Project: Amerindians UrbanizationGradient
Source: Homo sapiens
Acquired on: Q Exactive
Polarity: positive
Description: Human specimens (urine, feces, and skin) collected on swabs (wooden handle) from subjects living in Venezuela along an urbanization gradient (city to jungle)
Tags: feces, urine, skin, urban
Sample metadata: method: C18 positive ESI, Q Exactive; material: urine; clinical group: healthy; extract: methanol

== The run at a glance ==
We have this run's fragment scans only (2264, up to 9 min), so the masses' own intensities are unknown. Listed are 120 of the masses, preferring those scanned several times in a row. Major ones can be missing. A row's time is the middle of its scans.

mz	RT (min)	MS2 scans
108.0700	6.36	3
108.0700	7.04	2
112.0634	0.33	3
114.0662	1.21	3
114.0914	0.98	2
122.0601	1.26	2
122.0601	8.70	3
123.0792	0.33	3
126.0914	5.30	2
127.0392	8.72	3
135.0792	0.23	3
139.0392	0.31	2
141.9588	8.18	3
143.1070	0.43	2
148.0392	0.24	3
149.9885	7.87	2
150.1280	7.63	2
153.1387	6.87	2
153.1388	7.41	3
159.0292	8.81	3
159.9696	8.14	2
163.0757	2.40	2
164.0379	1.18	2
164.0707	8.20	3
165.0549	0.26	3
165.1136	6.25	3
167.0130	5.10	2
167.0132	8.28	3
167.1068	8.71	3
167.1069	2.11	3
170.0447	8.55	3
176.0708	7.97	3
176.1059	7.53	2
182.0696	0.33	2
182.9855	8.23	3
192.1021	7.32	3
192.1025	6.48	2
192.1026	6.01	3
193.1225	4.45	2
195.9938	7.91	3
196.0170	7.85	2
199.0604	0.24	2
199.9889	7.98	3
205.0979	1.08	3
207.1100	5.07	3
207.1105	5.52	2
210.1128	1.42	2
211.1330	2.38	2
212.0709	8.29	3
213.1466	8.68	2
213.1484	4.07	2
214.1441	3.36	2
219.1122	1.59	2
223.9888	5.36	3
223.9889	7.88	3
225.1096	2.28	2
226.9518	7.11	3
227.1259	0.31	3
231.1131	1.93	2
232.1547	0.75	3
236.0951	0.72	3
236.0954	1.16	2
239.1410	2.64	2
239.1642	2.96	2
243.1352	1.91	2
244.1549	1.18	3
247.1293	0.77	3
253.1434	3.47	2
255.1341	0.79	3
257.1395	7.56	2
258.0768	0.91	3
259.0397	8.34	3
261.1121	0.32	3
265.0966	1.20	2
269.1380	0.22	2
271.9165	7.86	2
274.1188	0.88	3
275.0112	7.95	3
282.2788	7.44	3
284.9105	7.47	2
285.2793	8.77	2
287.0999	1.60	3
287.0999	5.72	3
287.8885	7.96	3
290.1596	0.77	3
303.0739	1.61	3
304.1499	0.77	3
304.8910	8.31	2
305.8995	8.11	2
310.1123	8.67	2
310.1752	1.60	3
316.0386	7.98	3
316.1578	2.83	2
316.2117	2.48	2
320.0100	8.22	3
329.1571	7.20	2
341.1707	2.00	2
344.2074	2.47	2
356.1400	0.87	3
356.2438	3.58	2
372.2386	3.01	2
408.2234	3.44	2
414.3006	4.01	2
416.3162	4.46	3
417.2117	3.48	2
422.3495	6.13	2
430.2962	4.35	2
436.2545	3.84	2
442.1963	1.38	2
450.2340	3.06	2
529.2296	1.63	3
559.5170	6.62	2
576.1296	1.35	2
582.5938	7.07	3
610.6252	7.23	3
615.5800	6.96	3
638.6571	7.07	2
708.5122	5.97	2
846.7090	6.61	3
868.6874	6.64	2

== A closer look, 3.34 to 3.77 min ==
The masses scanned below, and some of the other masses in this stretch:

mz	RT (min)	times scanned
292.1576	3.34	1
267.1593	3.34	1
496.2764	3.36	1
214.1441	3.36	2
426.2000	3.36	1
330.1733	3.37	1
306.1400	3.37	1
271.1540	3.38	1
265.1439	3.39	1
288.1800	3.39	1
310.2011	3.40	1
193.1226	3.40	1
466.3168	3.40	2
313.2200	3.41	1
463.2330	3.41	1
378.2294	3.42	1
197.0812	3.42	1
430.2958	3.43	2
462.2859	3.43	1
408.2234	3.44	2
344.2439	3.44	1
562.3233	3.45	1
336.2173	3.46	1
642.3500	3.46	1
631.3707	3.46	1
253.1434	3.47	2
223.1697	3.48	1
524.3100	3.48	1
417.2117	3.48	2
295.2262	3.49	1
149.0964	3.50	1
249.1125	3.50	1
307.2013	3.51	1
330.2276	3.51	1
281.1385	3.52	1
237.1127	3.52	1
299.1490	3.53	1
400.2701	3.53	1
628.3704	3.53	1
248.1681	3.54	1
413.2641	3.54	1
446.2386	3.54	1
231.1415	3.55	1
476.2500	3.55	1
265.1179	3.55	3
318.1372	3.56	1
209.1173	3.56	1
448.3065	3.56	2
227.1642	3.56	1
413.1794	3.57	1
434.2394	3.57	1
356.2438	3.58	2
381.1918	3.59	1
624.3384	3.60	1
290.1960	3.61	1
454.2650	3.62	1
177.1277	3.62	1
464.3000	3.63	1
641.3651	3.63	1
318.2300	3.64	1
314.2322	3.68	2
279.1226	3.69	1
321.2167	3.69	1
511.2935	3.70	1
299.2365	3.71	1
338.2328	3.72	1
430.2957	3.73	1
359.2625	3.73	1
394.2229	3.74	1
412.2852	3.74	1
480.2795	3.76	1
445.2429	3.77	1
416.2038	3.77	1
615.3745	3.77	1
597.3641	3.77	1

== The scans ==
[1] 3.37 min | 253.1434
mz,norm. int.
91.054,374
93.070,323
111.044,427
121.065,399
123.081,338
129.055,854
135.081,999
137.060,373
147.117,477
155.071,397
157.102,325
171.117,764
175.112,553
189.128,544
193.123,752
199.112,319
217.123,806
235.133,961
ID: Composition C14H21O4+; not identified further. (p = 1.00).
Peak formulas, by exact mass: 235.133 C14H19O3+ (H2O lost); 217.123 C14H17O2+ (2 H2O lost); 199.112 C14H15O+ (3 H2O lost); 193.123 C12H17O2+ (C2H4O2 lost); 189.128 C13H17O+ (CH2O2 + H2O lost); 175.112 C12H15O+ (C2H6O3 lost); 171.117 C13H15+; 157.102 C12H13+; 155.071 C8H11O3+ (C6H10O lost); 147.117 C11H15+; 137.060 C8H9O2+; 135.081 C9H11O+; 129.055 C6H9O3+; 123.081 C8H11O+; 121.065 C8H9O+; 111.044 C6H7O2+; 93.070 C7H9+; 91.054 C7H7+

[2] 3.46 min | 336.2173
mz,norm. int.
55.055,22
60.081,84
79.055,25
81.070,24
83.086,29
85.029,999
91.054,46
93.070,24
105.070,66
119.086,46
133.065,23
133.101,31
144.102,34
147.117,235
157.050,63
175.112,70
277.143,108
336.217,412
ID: Composition C19H30NO4+; not identified further. (p = 1.00). Likely class: Fatty Acyls.
Peak formulas, by exact mass: 336.217 precursor; 277.143 C16H21O4+ (C3H9N lost); 175.112 C12H15O+; 157.050 C7H9O4+; 147.117 C11H15+; 119.086 C9H11+; 105.070 C8H9+; 91.054 C7H7+; 85.029 C4H5O2+; 60.081 C3H10N+

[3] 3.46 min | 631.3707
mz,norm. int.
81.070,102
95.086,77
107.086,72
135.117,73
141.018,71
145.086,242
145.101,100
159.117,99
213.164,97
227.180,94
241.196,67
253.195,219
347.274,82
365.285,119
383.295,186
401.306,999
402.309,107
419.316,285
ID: C32H55O12+; most likely C32H54O12 as [M+H]+. No structure assigned. (p = 0.93). Likely class: Steroids and steroid derivatives.
Peak formulas, by exact mass: 419.316 C26H43O4+; 401.306 C26H41O3+; 253.195 C19H25+; 241.196 C18H25+; 227.180 C17H23+; 213.164 C16H21+; 159.117 C12H15+; 145.101 C11H13+; 145.086 C7H13O3+; 141.018 C6H5O4+; 135.117 C10H15+; 107.086 C8H11+; 95.086 C7H11+; 81.070 C6H9+

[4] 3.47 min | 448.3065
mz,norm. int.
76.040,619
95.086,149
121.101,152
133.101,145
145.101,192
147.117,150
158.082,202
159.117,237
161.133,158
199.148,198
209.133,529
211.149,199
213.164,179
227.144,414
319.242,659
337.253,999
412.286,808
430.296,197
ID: Composition C26H42NO5+; not identified further. (p = 1.00). Likely class: Steroids and steroid derivatives.
Peak formulas, by exact mass: 430.296 C26H40NO4+ (H2O lost); 412.286 C26H38NO3+ (2 H2O lost); 337.253 C24H33O+; 319.242 C24H31+; 227.144 C16H19O+; 213.164 C16H21+; 211.149 C16H19+; 209.133 C16H17+; 199.148 C15H19+; 161.133 C12H17+; 159.117 C12H15+; 158.082 C7H12NO3+; 147.117 C11H15+; 145.101 C11H13+; 133.101 C10H13+; 121.101 C9H13+; 95.086 C7H11+; 76.040 C2H6NO2+

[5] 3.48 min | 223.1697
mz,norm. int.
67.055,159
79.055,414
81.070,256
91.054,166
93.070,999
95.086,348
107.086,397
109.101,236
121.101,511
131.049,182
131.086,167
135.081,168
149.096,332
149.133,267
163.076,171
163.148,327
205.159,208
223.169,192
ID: Composition C14H23O2+; not identified further. (p = 1.00).
Peak formulas, by exact mass: 223.169 precursor; 205.159 C14H21O+ (H2O lost); 163.148 C12H19+ (C2H4O2 lost); 149.133 C11H17+ (C3H6O2 lost); 149.096 C10H13O+ (C4H10O lost); 135.081 C9H11O+ (C5H12O lost); 121.101 C9H13+; 109.101 C8H13+; 107.086 C8H11+; 95.086 C7H11+; 93.070 C7H9+; 91.054 C7H7+; 81.070 C6H9+; 79.055 C6H7+; 67.055 C5H7+

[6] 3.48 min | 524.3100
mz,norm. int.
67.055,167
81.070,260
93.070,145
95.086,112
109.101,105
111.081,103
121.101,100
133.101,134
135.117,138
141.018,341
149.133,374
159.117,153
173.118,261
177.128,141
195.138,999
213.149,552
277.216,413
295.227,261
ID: C24H46NO11+; most likely C24H42O11 as [M+NH4]+. No structure assigned. (p = 0.98). Likely class: Fatty Acyls.
Peak formulas, by exact mass: 295.227 C18H31O3+; 277.216 C18H29O2+; 213.149 C12H21O3+; 195.138 C12H19O2+; 177.128 C12H17O+; 173.118 C9H17O3+; 159.117 C12H15+; 149.133 C11H17+; 141.018 C6H5O4+; 135.117 C10H15+; 133.101 C10H13+; 121.101 C9H13+; 111.081 C7H11O+; 109.101 C8H13+; 95.086 C7H11+; 93.070 C7H9+; 81.070 C6H9+; 67.055 C5H7+

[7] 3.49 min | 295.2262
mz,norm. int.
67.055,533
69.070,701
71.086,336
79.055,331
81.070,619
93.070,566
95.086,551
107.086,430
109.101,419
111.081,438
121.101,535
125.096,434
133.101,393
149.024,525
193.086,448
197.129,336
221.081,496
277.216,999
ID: Composition C18H31O3+; not identified further. (p = 1.00).
Peak formulas, by exact mass: 277.216 C18H29O2+ (H2O lost); 133.101 C10H13+; 125.096 C8H13O+; 121.101 C9H13+; 111.081 C7H11O+; 109.101 C8H13+; 107.086 C8H11+; 95.086 C7H11+; 93.070 C7H9+; 81.070 C6H9+; 79.055 C6H7+; 71.086 C5H11+; 69.070 C5H9+; 67.055 C5H7+

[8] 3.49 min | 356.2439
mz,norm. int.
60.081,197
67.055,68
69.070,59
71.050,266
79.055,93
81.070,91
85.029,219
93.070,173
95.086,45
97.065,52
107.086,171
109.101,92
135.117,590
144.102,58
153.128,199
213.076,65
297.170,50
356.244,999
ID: C19H34NO5+; most likely C19H33NO5 as [M+H]+. No structure assigned. (p = 0.95).
Peak formulas, by exact mass: 356.244 precursor; 297.170 C16H25O5+ (C3H9N lost); 213.076 C10H13O5+; 153.128 C10H17O+; 144.102 C7H14NO2+; 135.117 C10H15+; 109.101 C8H13+; 107.086 C8H11+; 97.065 C6H9O+; 95.086 C7H11+; 93.070 C7H9+; 85.029 C4H5O2+; 81.070 C6H9+; 79.055 C6H7+; 71.050 C4H7O+; 69.070 C5H9+; 67.055 C5H7+; 60.081 C3H10N+

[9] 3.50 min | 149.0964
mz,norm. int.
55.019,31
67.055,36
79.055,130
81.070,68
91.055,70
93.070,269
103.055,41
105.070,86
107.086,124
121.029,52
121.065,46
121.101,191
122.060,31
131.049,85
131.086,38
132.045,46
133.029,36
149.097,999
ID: Composition C10H13O+; not identified further. (p = 1.00).
Peak formulas, by exact mass: 149.097 precursor; 131.086 C10H11+ (H2O lost); 121.101 C9H13+ (CO lost); 121.065 C8H9O+ (C2H4 lost); 107.086 C8H11+ (C2H2O lost); 105.070 C8H9+ (C2H4O lost); 103.055 C8H7+ (C2H6O lost); 93.070 C7H9+ (C3H4O lost); 91.055 C7H7+ (C3H6O lost); 81.070 C6H9+ (C4H4O lost); 79.055 C6H7+ (C4H6O lost); 67.055 C5H7+ (C5H6O lost); 55.019 C3H3O+ (C7H10 lost)

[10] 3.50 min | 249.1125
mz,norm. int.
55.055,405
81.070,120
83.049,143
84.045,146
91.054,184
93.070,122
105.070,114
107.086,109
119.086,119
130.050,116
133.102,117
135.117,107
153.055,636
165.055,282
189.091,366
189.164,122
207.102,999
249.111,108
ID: Composition C14H17O4+; not identified further. (p = 1.00).
Peak formulas, by exact mass: 249.111 precursor; 207.102 C12H15O3+ (C2H2O lost); 189.091 C12H13O2+ (C2H4O2 lost); 165.055 C9H9O3+ (C5H8O lost); 153.055 C8H9O3+ (C6H8O lost); 135.117 C10H15+; 133.102 C10H13+; 119.086 C9H11+; 107.086 C8H11+; 105.070 C8H9+; 93.070 C7H9+; 91.054 C7H7+; 83.049 C5H7O+; 81.070 C6H9+; 55.055 C4H7+

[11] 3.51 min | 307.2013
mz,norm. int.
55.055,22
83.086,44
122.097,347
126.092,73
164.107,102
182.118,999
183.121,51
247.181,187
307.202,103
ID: Tentative composition C17H27N2O3+. (p = 0.51).
Peak formulas, by exact mass: 307.202 precursor; 247.181 C15H23N2O+ (C2H4O2 lost); 182.118 C10H16NO2+; 164.107 C10H14NO+; 126.092 C7H12NO+; 122.097 C8H12N+; 83.086 C6H11+

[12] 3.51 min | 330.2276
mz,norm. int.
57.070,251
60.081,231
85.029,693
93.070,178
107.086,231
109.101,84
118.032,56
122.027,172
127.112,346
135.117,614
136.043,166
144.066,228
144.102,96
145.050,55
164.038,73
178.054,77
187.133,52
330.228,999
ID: acylcarnitine; CAR 10:1;O; C17H31NO5; [M+H]+.
Peak formulas, by exact mass: 330.228 precursor; 187.133 C10H19O3+; 145.050 C6H9O4+; 144.102 C7H14NO2+; 144.066 C6H10NO3+; 135.117 C10H15+; 127.112 C8H15O+; 109.101 C8H13+; 107.086 C8H11+; 93.070 C7H9+; 85.029 C4H5O2+; 60.081 C3H10N+; 57.070 C4H9+

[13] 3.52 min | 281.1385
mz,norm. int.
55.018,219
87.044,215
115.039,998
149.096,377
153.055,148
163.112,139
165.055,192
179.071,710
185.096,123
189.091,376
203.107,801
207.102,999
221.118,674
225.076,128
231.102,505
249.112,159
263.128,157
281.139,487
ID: Composition C15H21O5+; not identified further. (p = 0.99).
Peak formulas, by exact mass: 281.139 precursor; 263.128 C15H19O4+ (H2O lost); 249.112 C14H17O4+ (CH4O lost); 231.102 C14H15O3+; 225.076 C11H13O5+ (C4H8 lost); 221.118 C13H17O3+ (C2H4O2 lost); 207.102 C12H15O3+ (C3H6O2 lost); 203.107 C13H15O2+ (C2H6O3 lost); 189.091 C12H13O2+ (C3H8O3 lost); 185.096 C13H13O+; 179.071 C10H11O3+; 165.055 C9H9O3+; 163.112 C11H15O+; 153.055 C8H9O3+; 149.096 C10H13O+; 115.039 C5H7O3+; 87.044 C4H7O2+; 55.018 C3H3O+

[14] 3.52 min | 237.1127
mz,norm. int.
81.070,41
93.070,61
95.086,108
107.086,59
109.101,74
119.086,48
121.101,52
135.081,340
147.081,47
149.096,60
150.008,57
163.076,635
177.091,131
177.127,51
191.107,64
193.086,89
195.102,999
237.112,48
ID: Composition C13H17O4+; not identified further. (p = 0.99).
Peak formulas, by exact mass: 237.112 precursor; 195.102 C11H15O3+ (C2H2O lost); 193.086 C11H13O3+ (C2H4O lost); 191.107 C12H15O2+ (CH2O2 lost); 177.091 C11H13O2+ (C2H4O2 lost); 163.076 C10H11O2+ (C3H6O2 lost); 149.096 C10H13O+ (C3H4O3 lost); 147.081 C10H11O+ (C3H6O3 lost); 135.081 C9H11O+; 121.101 C9H13+; 119.086 C9H11+; 109.101 C8H13+; 107.086 C8H11+; 95.086 C7H11+; 93.070 C7H9+; 81.070 C6H9+

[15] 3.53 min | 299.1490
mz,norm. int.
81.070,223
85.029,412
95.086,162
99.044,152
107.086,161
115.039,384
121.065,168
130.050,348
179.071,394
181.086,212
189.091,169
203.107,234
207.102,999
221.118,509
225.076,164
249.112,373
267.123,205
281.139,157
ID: C15H23O6+; most likely C15H22O6 as [M+H]+. No structure assigned. (p = 0.94).
Peak formulas, by exact mass: 281.139 C15H21O5+ (H2O lost); 267.123 C14H19O5+ (CH4O lost); 249.112 C14H17O4+; 225.076 C11H13O5+ (C4H10O lost); 221.118 C13H17O3+ (C2H6O3 lost); 207.102 C12H15O3+ (C3H8O3 lost); 203.107 C13H15O2+; 189.091 C12H13O2+; 181.086 C10H13O3+; 179.071 C10H11O3+; 121.065 C8H9O+; 115.039 C5H7O3+; 107.086 C8H11+; 99.044 C5H7O2+; 95.086 C7H11+; 85.029 C4H5O2+; 81.070 C6H9+

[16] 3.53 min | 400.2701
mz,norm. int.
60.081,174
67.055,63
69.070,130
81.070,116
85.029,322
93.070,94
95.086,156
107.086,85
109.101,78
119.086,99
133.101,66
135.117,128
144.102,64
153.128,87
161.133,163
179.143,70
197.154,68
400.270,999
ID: CAR 14:2;O2, C21H37NO6, [M+H]+; acylcarnitine by its class-specific fragments. The places of the oxygens and of any double bond are not determined.
Peak formulas, by exact mass: 400.270 precursor; 197.154 C12H21O2+; 179.143 C12H19O+; 161.133 C12H17+; 153.128 C10H17O+; 144.102 C7H14NO2+; 135.117 C10H15+; 133.101 C10H13+; 119.086 C9H11+; 109.101 C8H13+; 107.086 C8H11+; 95.086 C7H11+; 93.070 C7H9+; 85.029 C4H5O2+; 81.070 C6H9+; 69.070 C5H9+; 67.055 C5H7+; 60.081 C3H10N+

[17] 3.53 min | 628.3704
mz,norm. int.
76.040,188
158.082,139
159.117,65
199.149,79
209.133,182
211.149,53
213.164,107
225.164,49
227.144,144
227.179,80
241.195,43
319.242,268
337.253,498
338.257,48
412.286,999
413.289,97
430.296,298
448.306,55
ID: C32H54NO11+; most likely C32H53NO11 as [M+H]+. No structure assigned. (p = 0.97). Likely class: Steroids and steroid derivatives.
Peak formulas, by exact mass: 448.306 C26H42NO5+; 430.296 C26H40NO4+; 412.286 C23H40O6+•; 337.253 C24H33O+; 319.242 C24H31+; 241.195 C18H25+; 227.179 C17H23+; 227.144 C16H19O+; 225.164 C17H21+; 213.164 C16H21+; 211.149 C16H19+; 209.133 C16H17+; 199.149 C15H19+; 159.117 C12H15+; 158.082 C7H12NO3+; 76.040 C2H6NO2+
Chance of each structure for C32H53NO11 [M+H]+: CC(CCC(=O)NCC(=O)O)C1CCC2C3C(O)CC4CC(OC5OC(CO)C(O)C(O)C5O)CCC4(C)C3CC(O)C12C (in silico) 0.08; CC(CCC(=O)NCC(=O)O)C1CCC2C3C(O)CC4CC(O)CCC4(C)C3CC(OC3OC(CO)C(O)C(O)C3O)C12C (in silico) 0.03; something else 0.89

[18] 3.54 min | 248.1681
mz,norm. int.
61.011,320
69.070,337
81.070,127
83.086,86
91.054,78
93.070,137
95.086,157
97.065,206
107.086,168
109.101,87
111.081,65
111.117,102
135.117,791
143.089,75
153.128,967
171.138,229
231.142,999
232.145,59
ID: Composition C12H26NO2S+; not identified further. (p = 0.98).
Peak formulas, by exact mass: 231.142 C12H23O2S+ (NH3 lost); 171.138 C10H19O2+ (C2H7NS lost); 153.128 C10H17O+; 143.089 C8H15S+; 135.117 C10H15+; 111.117 C8H15+; 111.081 C7H11O+; 109.101 C8H13+; 107.086 C8H11+; 97.065 C6H9O+; 95.086 C7H11+; 93.070 C7H9+; 91.054 C7H7+; 83.086 C6H11+; 81.070 C6H9+; 69.070 C5H9+; 61.011 C2H5S+

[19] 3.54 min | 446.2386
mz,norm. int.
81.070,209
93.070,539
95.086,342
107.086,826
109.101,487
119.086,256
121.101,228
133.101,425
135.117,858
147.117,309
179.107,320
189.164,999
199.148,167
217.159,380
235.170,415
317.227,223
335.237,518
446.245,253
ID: C21H36NO9+; most likely C21H32O9 as [M+NH4]+. No structure assigned. (p = 0.95). Likely class: Prenol lipids.
Peak formulas, by exact mass: 235.170 C15H23O2+; 217.159 C15H21O+; 199.148 C15H19+; 189.164 C14H21+; 179.107 C11H15O2+; 147.117 C11H15+; 135.117 C10H15+; 133.101 C10H13+; 121.101 C9H13+; 119.086 C9H11+; 109.101 C8H13+; 107.086 C8H11+; 95.086 C7H11+; 93.070 C7H9+; 81.070 C6H9+

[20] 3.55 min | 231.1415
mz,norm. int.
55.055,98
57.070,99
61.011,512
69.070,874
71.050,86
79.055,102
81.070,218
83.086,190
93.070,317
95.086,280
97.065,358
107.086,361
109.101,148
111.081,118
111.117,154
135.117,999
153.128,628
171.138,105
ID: Composition C12H23O2S+; not identified further. (p = 0.99).
Peak formulas, by exact mass: 171.138 C10H19O2+ (C2H4S lost); 153.128 C10H17O+ (C2H6OS lost); 135.117 C10H15+; 111.117 C8H15+; 111.081 C7H11O+; 109.101 C8H13+; 107.086 C8H11+; 97.065 C6H9O+; 95.086 C7H11+; 93.070 C7H9+; 83.086 C6H11+; 81.070 C6H9+; 79.055 C6H7+; 71.050 C4H7O+; 69.070 C5H9+; 61.011 C2H5S+; 57.070 C4H9+; 55.055 C4H7+

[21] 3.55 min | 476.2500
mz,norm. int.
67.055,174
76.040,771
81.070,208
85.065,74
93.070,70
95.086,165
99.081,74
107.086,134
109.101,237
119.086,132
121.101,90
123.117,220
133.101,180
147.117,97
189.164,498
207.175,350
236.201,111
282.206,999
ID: C22H38NO10+; most likely C22H37NO10 as [M+H]+. No structure assigned. (p = 0.73).
Peak formulas, by exact mass: 282.206 C16H28NO3+; 236.201 C15H26NO+; 207.175 C14H23O+; 189.164 C14H21+; 147.117 C11H15+; 133.101 C10H13+; 123.117 C9H15+; 121.101 C9H13+; 119.086 C9H11+; 109.101 C8H13+; 107.086 C8H11+; 99.081 C6H11O+; 95.086 C7H11+; 93.070 C7H9+; 85.065 C5H9O+; 81.070 C6H9+; 76.040 C2H6NO2+; 67.055 C5H7+

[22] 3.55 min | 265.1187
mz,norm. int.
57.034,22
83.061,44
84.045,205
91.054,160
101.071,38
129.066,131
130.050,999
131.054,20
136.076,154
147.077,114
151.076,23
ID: Neutral formula C13H16N2O4 ([M+H]+); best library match Phenylacetylglutamine, SMILES NC(=O)CCC(NC(=O)Cc1ccccc1)C(=O)O. (Organic acids and derivatives / Carboxylic acids and derivatives).
Peak formulas, by exact mass: 147.077 C5H11N2O3+; 136.076 C8H10NO+; 130.050 C5H8NO3+; 129.066 C5H9N2O2+; 101.071 C4H9N2O+; 91.054 C7H7+ benzyl/tropylium; 84.045 C4H6NO+; 83.061 C4H7N2+

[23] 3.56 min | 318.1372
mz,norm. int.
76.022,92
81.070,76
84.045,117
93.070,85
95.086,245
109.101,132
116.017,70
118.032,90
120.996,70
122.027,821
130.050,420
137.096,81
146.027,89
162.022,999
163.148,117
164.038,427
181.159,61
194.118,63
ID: Tentative composition C14H24NO5S+. (p = 0.53).
Peak formulas, by exact mass: 194.118 C11H16NO2+; 181.159 C12H21O+; 164.038 C5H10NO3S+; 163.148 C12H19+; 162.022 C5H8NO3S+; 146.027 C5H8NO2S+; 137.096 C9H13O+; 130.050 C5H8NO3+; 122.027 C3H8NO2S+; 120.996 C3H5O3S+; 118.032 C4H8NOS+; 116.017 C4H6NOS+; 109.101 C8H13+; 95.086 C7H11+; 93.070 C7H9+; 84.045 C4H6NO+; 81.070 C6H9+; 76.022 C2H6NS+

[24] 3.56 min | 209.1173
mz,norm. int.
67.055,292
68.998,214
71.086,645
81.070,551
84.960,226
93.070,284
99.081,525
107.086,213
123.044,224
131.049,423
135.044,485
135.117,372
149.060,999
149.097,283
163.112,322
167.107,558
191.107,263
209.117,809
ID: Composition C12H17O3+; not identified further. (p = 0.99).
Peak formulas, by exact mass: 209.117 precursor; 191.107 C12H15O2+ (H2O lost); 167.107 C10H15O2+ (C2H2O lost); 163.112 C11H15O+ (CH2O2 lost); 149.097 C10H13O+ (C2H4O2 lost); 149.060 C9H9O2+ (C3H8O lost); 135.117 C10H15+ (C2H2O3 lost); 135.044 C8H7O2+ (C4H10O lost); 131.049 C9H7O+; 123.044 C7H7O2+ (C5H10O lost); 107.086 C8H11+; 99.081 C6H11O+; 93.070 C7H9+; 81.070 C6H9+; 71.086 C5H11+; 68.998 C3HO2+; 67.055 C5H7+

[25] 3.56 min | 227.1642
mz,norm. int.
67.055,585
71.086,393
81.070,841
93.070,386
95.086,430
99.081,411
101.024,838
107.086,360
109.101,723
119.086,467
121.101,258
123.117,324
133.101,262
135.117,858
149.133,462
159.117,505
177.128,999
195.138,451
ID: Composition C13H23O3+; not identified further. (p = 1.00).
Peak formulas, by exact mass: 195.138 C12H19O2+ (CH4O lost); 177.128 C12H17O+; 159.117 C12H15+; 149.133 C11H17+ (C2H6O3 lost); 135.117 C10H15+ (C3H8O3 lost); 133.101 C10H13+; 123.117 C9H15+; 121.101 C9H13+; 119.086 C9H11+; 109.101 C8H13+; 107.086 C8H11+; 101.024 C4H5O3+; 99.081 C6H11O+; 95.086 C7H11+; 93.070 C7H9+; 81.070 C6H9+; 71.086 C5H11+; 67.055 C5H7+

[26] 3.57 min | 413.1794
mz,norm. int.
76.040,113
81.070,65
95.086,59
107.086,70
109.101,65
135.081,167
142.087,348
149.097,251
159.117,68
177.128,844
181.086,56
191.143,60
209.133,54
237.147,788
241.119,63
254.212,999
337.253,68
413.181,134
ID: C18H30NaO9+; most likely C18H30O9 as [M+Na]+. No structure assigned. This ion alone may not settle the call. (p = 0.91).
Peak formulas, by exact mass: 413.181 precursor; 237.147 C12H22NaO3+; 209.133 C16H17+; 191.143 C13H19O+; 181.086 C10H13O3+; 177.128 C12H17O+; 159.117 C12H15+; 149.097 C10H13O+; 135.081 C9H11O+; 109.101 C8H13+; 107.086 C8H11+; 95.086 C7H11+; 81.070 C6H9+

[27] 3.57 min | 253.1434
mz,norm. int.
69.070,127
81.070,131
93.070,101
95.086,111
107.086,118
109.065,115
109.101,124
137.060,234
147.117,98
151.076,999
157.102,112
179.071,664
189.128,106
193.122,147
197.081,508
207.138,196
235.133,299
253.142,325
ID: Composition C14H21O4+; not identified further. (p = 1.00).
Peak formulas, by exact mass: 253.142 precursor; 235.133 C14H19O3+ (H2O lost); 207.138 C13H19O2+ (CH2O2 lost); 197.081 C10H13O4+ (C4H8 lost); 193.122 C12H17O2+ (C2H4O2 lost); 189.128 C13H17O+ (CH2O2 + H2O lost); 179.071 C10H11O3+ (C4H10O lost); 157.102 C12H13+; 151.076 C9H11O2+; 147.117 C11H15+; 137.060 C8H9O2+; 109.101 C8H13+; 109.065 C7H9O+; 107.086 C8H11+; 95.086 C7H11+; 93.070 C7H9+; 81.070 C6H9+; 69.070 C5H9+

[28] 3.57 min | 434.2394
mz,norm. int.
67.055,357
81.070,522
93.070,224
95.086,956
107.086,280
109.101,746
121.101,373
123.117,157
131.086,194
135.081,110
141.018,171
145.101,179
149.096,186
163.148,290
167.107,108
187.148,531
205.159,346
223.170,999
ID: C20H36NO9+; most likely C20H32O9 as [M+NH4]+. No structure assigned. (p = 0.99).
Peak formulas, by exact mass: 223.170 C14H23O2+; 205.159 C14H21O+; 187.148 C14H19+; 167.107 C10H15O2+; 163.148 C12H19+; 149.096 C10H13O+; 145.101 C11H13+; 141.018 C6H5O4+; 135.081 C9H11O+; 131.086 C10H11+; 123.117 C9H15+; 121.101 C9H13+; 109.101 C8H13+; 107.086 C8H11+; 95.086 C7H11+; 93.070 C7H9+; 81.070 C6H9+; 67.055 C5H7+

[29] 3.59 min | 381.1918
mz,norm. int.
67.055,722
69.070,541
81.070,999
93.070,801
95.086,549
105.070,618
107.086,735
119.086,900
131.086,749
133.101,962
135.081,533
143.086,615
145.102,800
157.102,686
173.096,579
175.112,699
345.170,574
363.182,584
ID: C20H29O7+; most likely C20H28O7 as [M+H]+. No structure assigned. (p = 0.83).
Peak formulas, by exact mass: 363.182 C20H27O6+ (H2O lost); 345.170 C20H25O5+ (2 H2O lost); 175.112 C12H15O+; 173.096 C12H13O+; 157.102 C12H13+; 145.102 C11H13+; 143.086 C11H11+; 135.081 C9H11O+; 133.101 C10H13+; 131.086 C10H11+; 119.086 C9H11+; 107.086 C8H11+; 105.070 C8H9+; 95.086 C7H11+; 93.070 C7H9+; 81.070 C6H9+; 69.070 C5H9+; 67.055 C5H7+

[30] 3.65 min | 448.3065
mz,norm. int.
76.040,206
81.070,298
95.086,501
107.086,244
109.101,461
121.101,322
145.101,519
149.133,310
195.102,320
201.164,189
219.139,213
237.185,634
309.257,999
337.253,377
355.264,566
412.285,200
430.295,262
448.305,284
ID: Composition C26H42NO5+; not identified further. (p = 1.00). Likely class: Steroids and steroid derivatives.
Peak formulas, by exact mass: 448.305 precursor; 430.295 C26H40NO4+ (H2O lost); 412.285 C26H38NO3+ (2 H2O lost); 355.264 C24H35O2+ (C2H7NO3 lost); 337.253 C24H33O+; 309.257 C23H33+; 237.185 C15H25O2+; 219.139 C14H19O2+; 201.164 C15H21+; 195.102 C11H15O3+; 149.133 C11H17+; 145.101 C11H13+; 121.101 C9H13+; 109.101 C8H13+; 107.086 C8H11+; 95.086 C7H11+; 81.070 C6H9+; 76.040 C2H6NO2+

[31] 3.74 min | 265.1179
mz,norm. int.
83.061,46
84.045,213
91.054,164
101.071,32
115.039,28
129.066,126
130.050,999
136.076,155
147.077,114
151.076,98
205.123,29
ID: C13H16N2O4, seen as [M+H]+. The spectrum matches Phenylacetylglutamine, O=C(N)CCC(NC(=O)Cc1ccccc1)C(=O)O (MSI level 2). Belongs to Carboxylic acids and derivatives.
Peak formulas, by exact mass: 147.077 C5H11N2O3+; 136.076 C8H10NO+; 130.050 C5H8NO3+; 129.066 C5H9N2O2+; 101.071 C4H9N2O+; 91.054 C7H7+ benzyl/tropylium; 84.045 C4H6NO+; 83.061 C4H7N2+

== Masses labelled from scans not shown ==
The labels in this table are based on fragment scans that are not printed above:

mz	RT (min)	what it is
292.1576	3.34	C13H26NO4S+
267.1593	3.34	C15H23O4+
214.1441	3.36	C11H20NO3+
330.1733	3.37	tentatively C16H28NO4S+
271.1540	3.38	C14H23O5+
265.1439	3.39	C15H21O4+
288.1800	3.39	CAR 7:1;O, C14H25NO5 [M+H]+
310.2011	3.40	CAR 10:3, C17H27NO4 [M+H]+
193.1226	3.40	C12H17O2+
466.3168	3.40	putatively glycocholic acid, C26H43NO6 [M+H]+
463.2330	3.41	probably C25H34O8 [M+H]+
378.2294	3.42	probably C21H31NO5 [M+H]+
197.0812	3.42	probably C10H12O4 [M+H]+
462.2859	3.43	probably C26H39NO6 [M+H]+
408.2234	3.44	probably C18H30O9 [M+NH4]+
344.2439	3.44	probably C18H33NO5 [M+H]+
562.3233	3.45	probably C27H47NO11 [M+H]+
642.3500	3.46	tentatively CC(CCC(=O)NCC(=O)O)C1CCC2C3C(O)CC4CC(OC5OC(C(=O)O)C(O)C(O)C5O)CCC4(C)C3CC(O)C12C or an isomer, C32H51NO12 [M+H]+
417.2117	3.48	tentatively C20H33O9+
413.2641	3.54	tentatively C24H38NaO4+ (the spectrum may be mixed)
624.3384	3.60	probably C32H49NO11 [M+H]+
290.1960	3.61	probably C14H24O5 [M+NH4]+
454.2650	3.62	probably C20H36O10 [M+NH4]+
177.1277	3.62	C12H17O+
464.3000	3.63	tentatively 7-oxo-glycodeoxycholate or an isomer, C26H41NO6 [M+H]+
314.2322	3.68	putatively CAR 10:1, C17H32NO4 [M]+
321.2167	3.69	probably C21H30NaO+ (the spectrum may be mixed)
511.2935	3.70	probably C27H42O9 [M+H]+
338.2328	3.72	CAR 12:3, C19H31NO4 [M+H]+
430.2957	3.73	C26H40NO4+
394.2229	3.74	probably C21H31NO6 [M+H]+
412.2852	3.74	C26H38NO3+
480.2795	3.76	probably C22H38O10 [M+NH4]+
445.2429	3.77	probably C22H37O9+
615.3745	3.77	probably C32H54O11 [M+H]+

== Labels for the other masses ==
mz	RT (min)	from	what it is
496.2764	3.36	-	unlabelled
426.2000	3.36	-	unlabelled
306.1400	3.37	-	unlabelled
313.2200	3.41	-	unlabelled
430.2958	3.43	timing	probably [M+H-2H2O]+ of the molecule that gives 466.3168 (putatively glycocholic acid)
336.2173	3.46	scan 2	C19H30NO4+
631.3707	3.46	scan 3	probably C32H54O12 [M+H]+
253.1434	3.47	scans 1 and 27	C14H21O4+
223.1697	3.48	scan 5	C14H23O2+
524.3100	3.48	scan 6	probably C24H42O11 [M+NH4]+
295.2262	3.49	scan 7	C18H31O3+
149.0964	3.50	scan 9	C10H13O+
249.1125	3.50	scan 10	C14H17O4+
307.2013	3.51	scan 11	tentatively C17H27N2O3+
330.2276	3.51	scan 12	CAR 10:1;O, C17H31NO5 [M+H]+
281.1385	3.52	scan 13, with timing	probably [M+H-H2O]+ of the molecule that gives 299.1490 (C15H22O6)
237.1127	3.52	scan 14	C13H17O4+
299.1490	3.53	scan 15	probably C15H22O6 [M+H]+
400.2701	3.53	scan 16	CAR 14:2;O2, C21H37NO6 [M+H]+
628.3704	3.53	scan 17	probably C32H53NO11 [M+H]+
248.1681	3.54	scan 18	C12H26NO2S+
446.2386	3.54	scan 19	probably C21H32O9 [M+NH4]+
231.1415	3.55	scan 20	C12H23O2S+
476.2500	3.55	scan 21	probably C22H37NO10 [M+H]+
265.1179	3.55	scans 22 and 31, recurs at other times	putatively Phenylacetylglutamine, C13H16N2O4 [M+H]+ (perhaps background, or a peak's tail)
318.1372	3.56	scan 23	tentatively C14H24NO5S+
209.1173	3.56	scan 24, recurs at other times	C12H17O3+ (perhaps background, or a peak's tail)
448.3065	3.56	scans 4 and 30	C26H42NO5+
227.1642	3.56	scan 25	C13H23O3+
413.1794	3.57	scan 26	probably C18H30O9 [M+Na]+
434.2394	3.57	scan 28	probably C20H32O9 [M+NH4]+
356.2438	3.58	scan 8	probably C19H33NO5 [M+H]+
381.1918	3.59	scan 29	probably C20H28O7 [M+H]+
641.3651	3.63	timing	probably [M+NH4]+ of the molecule that gives 624.3384 (C32H49NO11)
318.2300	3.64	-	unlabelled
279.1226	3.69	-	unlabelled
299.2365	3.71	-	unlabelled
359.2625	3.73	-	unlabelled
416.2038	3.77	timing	probably [M+Na]+ of the molecule that gives 394.2229 (C21H31NO6)
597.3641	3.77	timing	probably [M+H-H2O]+ of the molecule that gives 615.3745 (C32H54O11)

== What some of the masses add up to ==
- At 3.40 min, 2 masses probably come from one molecule, putatively glycocholic acid (C26H43NO6): 466.3168 [M+H]+ and 430.2958 [M+H-2H2O]+.
- At 3.53 min, 2 masses probably come from one molecule, C15H22O6: 299.1490 [M+H]+ and 281.1385 [M+H-H2O]+.
- At 3.60 min, 2 masses probably come from one molecule, C32H49NO11: 624.3384 [M+H]+ and 641.3651 [M+NH4]+.
- At 3.74 min, 2 masses probably come from one molecule, C21H31NO6: 394.2229 [M+H]+ and 416.2038 [M+Na]+.
- At 3.77 min, 2 masses probably come from one molecule, C32H54O11: 615.3745 [M+H]+ and 597.3641 [M+H-H2O]+.